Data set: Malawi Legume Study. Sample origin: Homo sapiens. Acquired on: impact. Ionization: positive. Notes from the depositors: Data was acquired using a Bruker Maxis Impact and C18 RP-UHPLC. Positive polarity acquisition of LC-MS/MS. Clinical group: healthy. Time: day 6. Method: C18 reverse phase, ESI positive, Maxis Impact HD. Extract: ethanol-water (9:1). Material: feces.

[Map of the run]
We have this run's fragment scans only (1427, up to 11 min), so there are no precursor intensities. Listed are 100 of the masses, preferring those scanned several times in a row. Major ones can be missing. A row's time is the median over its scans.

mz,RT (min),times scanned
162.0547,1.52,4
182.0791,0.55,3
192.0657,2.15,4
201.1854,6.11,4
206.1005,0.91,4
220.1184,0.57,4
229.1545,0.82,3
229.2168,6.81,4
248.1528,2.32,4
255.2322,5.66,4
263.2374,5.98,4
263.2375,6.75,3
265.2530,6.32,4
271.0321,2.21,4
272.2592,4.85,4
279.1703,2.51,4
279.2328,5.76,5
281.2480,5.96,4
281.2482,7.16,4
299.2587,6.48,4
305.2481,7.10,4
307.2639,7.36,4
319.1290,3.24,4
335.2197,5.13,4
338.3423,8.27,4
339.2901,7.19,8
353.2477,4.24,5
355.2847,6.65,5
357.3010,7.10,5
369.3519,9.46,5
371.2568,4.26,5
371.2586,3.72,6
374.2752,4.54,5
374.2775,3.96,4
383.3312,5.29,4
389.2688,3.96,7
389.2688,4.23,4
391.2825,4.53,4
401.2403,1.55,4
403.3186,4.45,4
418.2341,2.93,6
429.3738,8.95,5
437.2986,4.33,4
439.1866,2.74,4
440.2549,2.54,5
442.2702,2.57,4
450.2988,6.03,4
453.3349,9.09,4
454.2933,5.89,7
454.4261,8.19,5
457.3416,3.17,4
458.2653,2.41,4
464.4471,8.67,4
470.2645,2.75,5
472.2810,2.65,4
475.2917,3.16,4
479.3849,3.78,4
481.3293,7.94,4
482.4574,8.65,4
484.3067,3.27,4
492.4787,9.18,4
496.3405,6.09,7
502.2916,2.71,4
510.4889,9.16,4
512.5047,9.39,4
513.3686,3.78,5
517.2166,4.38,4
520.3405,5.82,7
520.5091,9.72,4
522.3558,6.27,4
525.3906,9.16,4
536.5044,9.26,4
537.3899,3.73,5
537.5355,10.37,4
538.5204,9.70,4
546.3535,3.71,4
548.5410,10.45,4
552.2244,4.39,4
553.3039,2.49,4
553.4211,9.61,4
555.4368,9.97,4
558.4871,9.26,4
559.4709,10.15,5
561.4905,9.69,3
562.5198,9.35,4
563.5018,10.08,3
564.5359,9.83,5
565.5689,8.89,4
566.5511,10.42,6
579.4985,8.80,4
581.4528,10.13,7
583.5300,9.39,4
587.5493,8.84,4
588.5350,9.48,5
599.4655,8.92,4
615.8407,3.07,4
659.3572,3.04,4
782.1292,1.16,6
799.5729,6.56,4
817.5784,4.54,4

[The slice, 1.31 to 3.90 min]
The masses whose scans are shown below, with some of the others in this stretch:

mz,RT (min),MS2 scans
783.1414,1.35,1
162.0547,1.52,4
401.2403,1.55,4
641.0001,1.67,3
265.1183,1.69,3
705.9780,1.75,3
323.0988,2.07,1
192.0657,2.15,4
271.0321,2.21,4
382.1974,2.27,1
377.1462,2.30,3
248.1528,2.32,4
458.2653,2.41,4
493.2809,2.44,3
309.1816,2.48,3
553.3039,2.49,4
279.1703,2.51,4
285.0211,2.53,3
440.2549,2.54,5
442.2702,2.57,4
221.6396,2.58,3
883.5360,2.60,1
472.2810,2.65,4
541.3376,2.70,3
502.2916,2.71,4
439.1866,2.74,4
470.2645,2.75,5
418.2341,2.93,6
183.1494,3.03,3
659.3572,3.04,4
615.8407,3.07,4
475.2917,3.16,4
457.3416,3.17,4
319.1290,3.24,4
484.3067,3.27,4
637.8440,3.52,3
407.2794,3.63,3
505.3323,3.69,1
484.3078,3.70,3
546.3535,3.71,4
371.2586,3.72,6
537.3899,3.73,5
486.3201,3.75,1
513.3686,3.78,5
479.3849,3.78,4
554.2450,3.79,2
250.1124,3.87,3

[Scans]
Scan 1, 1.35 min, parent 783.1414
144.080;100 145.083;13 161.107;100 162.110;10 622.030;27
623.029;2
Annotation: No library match. No formula scored well. Fragments with one fitting formula: 161.107 C10H13N2+, 144.080 C10H10N+.

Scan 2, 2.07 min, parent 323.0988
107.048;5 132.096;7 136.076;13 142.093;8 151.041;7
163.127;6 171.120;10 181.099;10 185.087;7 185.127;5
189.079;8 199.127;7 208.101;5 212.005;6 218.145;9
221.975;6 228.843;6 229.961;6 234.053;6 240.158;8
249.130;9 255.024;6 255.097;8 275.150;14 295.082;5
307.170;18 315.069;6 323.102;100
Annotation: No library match. No formula scored well. Fragments with one fitting formula: 136.076 C8H10NO+. Possible markers: 136.076 (tyrosine immonium).

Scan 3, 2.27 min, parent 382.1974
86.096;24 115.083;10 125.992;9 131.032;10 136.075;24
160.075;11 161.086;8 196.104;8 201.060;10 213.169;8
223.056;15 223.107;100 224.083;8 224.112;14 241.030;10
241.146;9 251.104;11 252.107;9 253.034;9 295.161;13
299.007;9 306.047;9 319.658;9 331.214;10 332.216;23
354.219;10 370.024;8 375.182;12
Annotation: Ion formula probably C18H28N3O6+.
Candidates for C18H27N3O6 [M+H]+, with the chance of each:
- Tyr-Ser-Leu, CC(C)CC(NC(=O)C(CO)NC(=O)C(N)Cc1ccc(O)cc1)C(=O)O (19%)
- Ser-Tyr-Ile, CCC(C)C(NC(=O)C(Cc1ccc(O)cc1)NC(=O)C(N)CO)C(=O)O (9%)
- Ser-Tyr-Leu, CC(C)CC(NC(=O)C(Cc1ccc(O)cc1)NC(=O)C(N)CO)C(=O)O (8%)
- Tyr-Ser-Ile, CCC(C)C(NC(=O)C(CO)NC(=O)C(N)Cc1ccc(O)cc1)C(=O)O (4%)
- Leu-Ser-Tyr, CC(C)CC(N)C(=O)NC(CO)C(=O)NC(Cc1ccc(O)cc1)C(=O)O (3%)
- something else (57%)
Peak formulas, by exact mass:
- 86.096 C5H12N+
- 136.075 C8H10NO+
- 160.075 C10H10NO+
- 223.107 C11H15N2O3+ (C7H13NO3 lost)

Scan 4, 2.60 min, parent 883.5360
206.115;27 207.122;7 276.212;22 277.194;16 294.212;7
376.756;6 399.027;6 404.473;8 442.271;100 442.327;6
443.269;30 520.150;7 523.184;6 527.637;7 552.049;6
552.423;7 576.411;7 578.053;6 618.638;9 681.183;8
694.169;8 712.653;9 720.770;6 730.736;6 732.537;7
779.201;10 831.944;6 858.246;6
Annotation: Ion formula probably C50H71N6O8+. This scan alone may not settle the call.
Peak formulas, by exact mass:
- 277.194 C21H25+
- 442.271 C25H36N3O4+
- 442.327 C23H44N3O5+
- 443.269 C29H35N2O2+
- 523.184 C26H27N4O8+
- 552.423 C27H58N3O8+
- 576.411 C31H54N5O5+

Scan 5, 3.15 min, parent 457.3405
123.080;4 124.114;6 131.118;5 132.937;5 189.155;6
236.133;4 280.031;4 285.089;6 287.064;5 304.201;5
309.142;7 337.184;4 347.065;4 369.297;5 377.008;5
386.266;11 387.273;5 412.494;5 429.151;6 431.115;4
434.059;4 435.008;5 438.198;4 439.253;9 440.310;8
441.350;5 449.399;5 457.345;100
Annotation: Ion formula probably C28H45N2O3+. This scan alone may not settle the call.

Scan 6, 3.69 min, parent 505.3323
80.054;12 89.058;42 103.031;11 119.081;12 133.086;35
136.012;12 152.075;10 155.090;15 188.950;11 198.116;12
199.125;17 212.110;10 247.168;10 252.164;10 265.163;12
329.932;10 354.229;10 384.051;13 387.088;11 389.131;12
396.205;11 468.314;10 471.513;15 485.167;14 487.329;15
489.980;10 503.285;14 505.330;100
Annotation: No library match. No formula scored well. Fragments with one fitting formula: 133.086 C6H13O3+, 119.081 C4H11N2O2+. Possible markers: 133.086 (polyethylene glycol unit).

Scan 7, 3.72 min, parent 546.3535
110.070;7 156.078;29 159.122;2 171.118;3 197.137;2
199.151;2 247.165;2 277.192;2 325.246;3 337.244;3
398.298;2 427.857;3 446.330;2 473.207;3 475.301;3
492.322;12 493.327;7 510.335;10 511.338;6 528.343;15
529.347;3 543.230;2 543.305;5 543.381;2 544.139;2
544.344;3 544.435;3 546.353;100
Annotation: Tentatively His-CA, CC(CCC(=O)NC(Cc1cnc[nH]1)C(=O)O)C1CCC2C3C(O)CC4CC(O)CCC4(C)C3CC(O)C12C or a related isomer (C30H47N3O6, [M+H]+). Likely class: Steroids and steroid derivatives.
Candidates for C30H47N3O6 [M+H]+, with the chance of each:
- His-CA, CC(CCC(=O)NC(Cc1cnc[nH]1)C(=O)O)C1CCC2C3C(O)CC4CC(O)CCC4(C)C3CC(O)C12C (11%)
- CC(CCC(=O)c1ncc(CC(N)C(=O)O)[nH]1)C1CCC2C3C(O)CC4CC(O)CCC4(C)C3CC(O)C12C (5%)
- something else (84%)
Peak formulas, by exact mass:
- 156.078 C6H10N3O2+
- 247.165 C11H23N2O4+
- 277.192 C16H25N2O2+
- 492.322 C30H42N3O3+ (3 H2O lost)
- 493.327 C27H45N2O6+ (C3H3N lost)
- 510.335 C30H44N3O4+ (2 H2O lost)
- 528.343 C30H46N3O5+ (H2O lost)
- 546.353 C30H48N3O6+ (precursor)

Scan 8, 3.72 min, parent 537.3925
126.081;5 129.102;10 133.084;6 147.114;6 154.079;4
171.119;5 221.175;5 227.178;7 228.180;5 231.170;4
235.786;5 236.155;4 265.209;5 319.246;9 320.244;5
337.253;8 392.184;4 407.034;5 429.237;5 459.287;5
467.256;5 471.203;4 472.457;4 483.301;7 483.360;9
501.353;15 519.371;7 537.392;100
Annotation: Ion formula probably C30H53N2O6+. This scan alone may not settle the call.

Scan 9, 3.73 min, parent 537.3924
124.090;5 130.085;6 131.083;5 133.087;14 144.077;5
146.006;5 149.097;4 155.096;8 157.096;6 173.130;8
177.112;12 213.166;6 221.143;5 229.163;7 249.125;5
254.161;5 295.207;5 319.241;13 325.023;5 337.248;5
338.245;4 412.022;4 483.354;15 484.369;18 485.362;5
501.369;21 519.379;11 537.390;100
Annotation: Ion formula C30H53N2O6+; adduct and structure open. This scan alone may not settle the call.

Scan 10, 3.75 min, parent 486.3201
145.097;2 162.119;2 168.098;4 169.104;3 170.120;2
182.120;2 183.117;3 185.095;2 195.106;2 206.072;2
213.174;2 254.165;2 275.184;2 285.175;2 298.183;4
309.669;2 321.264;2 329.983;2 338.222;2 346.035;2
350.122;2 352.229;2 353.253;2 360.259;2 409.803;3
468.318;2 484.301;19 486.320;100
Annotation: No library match. No formula scored well. Fragments with one fitting formula: 145.097 C6H13N2O2+.

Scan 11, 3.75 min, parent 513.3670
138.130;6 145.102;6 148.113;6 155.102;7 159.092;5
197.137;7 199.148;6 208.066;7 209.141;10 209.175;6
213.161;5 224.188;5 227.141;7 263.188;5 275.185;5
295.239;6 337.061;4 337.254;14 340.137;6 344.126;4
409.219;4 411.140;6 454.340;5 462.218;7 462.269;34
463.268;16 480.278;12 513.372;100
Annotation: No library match. No formula scored well. Fragments with one fitting formula: 159.092 C10H11N2+, 145.102 C11H13+. Possible markers: 159.092 (tryptophan immonium).

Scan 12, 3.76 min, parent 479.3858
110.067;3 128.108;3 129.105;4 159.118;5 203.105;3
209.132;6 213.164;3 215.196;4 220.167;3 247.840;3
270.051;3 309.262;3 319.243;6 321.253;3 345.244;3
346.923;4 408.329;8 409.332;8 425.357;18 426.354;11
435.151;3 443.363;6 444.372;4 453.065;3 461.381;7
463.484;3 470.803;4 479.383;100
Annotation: Ion formula probably C28H51N2O4+. This scan alone may not settle the call.

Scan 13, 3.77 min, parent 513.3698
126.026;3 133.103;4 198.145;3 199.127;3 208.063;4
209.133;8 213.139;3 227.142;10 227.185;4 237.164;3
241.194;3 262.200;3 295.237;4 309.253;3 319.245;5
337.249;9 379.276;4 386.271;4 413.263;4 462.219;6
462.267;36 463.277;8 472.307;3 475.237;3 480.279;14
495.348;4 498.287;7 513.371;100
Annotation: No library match. No formula scored well.

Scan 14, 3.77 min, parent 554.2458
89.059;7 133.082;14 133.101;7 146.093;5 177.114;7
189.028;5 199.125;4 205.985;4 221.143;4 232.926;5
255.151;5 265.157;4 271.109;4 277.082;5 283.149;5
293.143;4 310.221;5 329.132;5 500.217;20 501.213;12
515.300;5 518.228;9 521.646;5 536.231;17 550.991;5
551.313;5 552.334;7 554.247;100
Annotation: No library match. No formula scored well. Fragments with one fitting formula: 146.093 C5H12N3O2+, 133.101 C10H13+.

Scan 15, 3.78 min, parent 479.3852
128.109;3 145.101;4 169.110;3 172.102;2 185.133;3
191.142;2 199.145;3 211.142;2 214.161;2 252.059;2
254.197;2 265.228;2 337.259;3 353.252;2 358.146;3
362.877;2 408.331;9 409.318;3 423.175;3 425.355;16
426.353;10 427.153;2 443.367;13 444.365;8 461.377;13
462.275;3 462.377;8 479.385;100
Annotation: Tentatively Putrescine-CA, CC(CCC(=O)NCCCCN)C1CCC2C3C(O)CC4CC(O)CCC4(C)C3CC(O)C12C or a related isomer (C28H50N2O4, [M+H]+).

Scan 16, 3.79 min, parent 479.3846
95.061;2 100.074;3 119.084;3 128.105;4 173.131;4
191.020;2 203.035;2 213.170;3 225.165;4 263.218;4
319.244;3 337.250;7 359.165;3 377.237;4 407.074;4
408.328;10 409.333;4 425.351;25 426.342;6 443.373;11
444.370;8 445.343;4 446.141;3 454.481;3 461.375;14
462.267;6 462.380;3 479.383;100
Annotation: Tentatively Putrescine-CA, CC(CCC(=O)NCCCCN)C1CCC2C3C(O)CC4CC(O)CCC4(C)C3CC(O)C12C or a related isomer (C28H50N2O4, [M+H]+). Likely class: Steroids and steroid derivatives.
Candidates, with the chance of each:
- Putrescine-CA, CC(CCC(=O)NCCCCN)C1CCC2C3C(O)CC4CC(O)CCC4(C)C3CC(O)C12C as [M+H]+ (15%)
- CC(CCC(=O)NCCN(C)C)C1CCC2C3C(O)CC4CC(O)CCC4(C)C3CC(O)C12C as [M+H]+ (7%)
- CC(CCC(=O)NCC1CC1)C1CCC2C3C(O)CC4CC(O)CCC4(C)C3CC(O)C12C as [M+NH4]+ (6%)
- CC(CCC(=O)NCCCCN)C1CCC2C3C(O)C(O)C4CC(O)CCC4(C)C3CCC12C as [M+H]+ (in silico) (3%)
- something else (69%)
Peak formulas, by exact mass:
- 95.061 C5H7N2+
- 337.250 C19H33N2O3+ (C9H18O lost)
- 408.328 C28H42NO+
- 444.370 C28H48N2O2+•
- 445.343 C27H45N2O3+
- 461.375 C28H49N2O3+ (H2O lost)
- 479.383 C28H51N2O4+ (precursor)

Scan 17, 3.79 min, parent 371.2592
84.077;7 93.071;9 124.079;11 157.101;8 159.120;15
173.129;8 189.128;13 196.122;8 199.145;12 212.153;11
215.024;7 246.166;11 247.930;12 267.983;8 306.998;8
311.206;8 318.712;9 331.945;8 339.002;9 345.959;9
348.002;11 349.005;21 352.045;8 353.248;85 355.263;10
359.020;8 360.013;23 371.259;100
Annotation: Ion formula probably C24H35O3+.

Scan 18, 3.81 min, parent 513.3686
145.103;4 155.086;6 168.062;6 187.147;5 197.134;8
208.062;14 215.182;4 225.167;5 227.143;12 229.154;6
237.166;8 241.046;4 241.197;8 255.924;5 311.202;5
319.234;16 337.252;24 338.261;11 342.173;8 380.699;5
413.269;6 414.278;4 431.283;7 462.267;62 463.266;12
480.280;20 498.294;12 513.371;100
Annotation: Ion formula probably C31H49N2O4+.

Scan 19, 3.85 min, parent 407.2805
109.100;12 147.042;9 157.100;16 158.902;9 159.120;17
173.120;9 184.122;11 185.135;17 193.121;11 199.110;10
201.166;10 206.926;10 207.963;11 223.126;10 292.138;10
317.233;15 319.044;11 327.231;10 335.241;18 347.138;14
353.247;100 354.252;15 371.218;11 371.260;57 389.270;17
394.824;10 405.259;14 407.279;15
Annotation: Likely formula C24H38O5 ([M+H]+, ion C24H39O5+). Likely class: Steroids and steroid derivatives.
Peak formulas, by exact mass:
- 317.233 C17H33O5+ (C7H6 lost)
- 327.231 C22H31O2+
- 353.247 C24H33O2+ (3 H2O lost)
- 371.260 C24H35O3+ (2 H2O lost)
- 389.270 C24H37O4+ (H2O lost)
- 407.279 C24H39O5+ (precursor)

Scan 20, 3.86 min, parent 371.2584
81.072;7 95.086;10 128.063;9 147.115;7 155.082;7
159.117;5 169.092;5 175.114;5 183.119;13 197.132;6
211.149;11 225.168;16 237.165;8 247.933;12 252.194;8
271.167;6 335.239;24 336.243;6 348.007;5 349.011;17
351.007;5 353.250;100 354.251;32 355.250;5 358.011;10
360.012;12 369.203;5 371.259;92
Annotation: Ion formula C24H35O3+; adduct and structure open.

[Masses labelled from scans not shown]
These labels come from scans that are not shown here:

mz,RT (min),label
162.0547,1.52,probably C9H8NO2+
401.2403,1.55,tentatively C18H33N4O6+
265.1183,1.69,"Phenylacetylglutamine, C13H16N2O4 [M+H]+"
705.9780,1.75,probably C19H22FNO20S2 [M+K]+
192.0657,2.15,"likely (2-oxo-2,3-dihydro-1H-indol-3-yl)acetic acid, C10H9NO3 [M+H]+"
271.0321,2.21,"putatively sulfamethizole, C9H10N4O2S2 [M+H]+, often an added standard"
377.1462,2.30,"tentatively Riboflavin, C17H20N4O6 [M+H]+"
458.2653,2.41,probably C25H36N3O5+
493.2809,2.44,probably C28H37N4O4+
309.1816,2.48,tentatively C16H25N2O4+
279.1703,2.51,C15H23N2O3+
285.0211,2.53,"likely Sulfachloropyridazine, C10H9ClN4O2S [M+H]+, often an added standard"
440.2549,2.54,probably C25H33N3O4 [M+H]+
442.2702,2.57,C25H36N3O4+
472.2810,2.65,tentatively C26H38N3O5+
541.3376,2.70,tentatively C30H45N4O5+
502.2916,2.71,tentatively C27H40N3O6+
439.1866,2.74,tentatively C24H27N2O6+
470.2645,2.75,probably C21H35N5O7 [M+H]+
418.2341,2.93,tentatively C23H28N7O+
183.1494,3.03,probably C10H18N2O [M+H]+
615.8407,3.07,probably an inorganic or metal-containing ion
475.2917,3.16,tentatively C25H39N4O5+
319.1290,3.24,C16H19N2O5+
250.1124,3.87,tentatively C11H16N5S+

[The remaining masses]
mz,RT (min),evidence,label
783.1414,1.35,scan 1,unknown
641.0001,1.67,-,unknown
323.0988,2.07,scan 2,unknown
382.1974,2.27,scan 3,tentatively C18H28N3O6+
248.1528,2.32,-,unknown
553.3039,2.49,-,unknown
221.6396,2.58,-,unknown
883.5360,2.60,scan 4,tentatively C50H71N6O8+
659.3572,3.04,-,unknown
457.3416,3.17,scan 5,tentatively C28H45N2O3+
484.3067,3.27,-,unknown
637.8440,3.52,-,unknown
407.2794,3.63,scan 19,probably C24H38O5 [M+H]+
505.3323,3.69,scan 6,unknown
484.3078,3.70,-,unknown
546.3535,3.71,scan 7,"tentatively His-CA or an isomer, C30H47N3O6 [M+H]+"
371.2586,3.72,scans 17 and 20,tentatively C24H35O3+
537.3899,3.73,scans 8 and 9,tentatively C30H53N2O6+
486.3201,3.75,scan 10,unknown
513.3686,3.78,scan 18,tentatively C31H49N2O4+
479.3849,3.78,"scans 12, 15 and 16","tentatively Putrescine-CA or an isomer, C28H50N2O4 [M+H]+"
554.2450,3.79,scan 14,unknown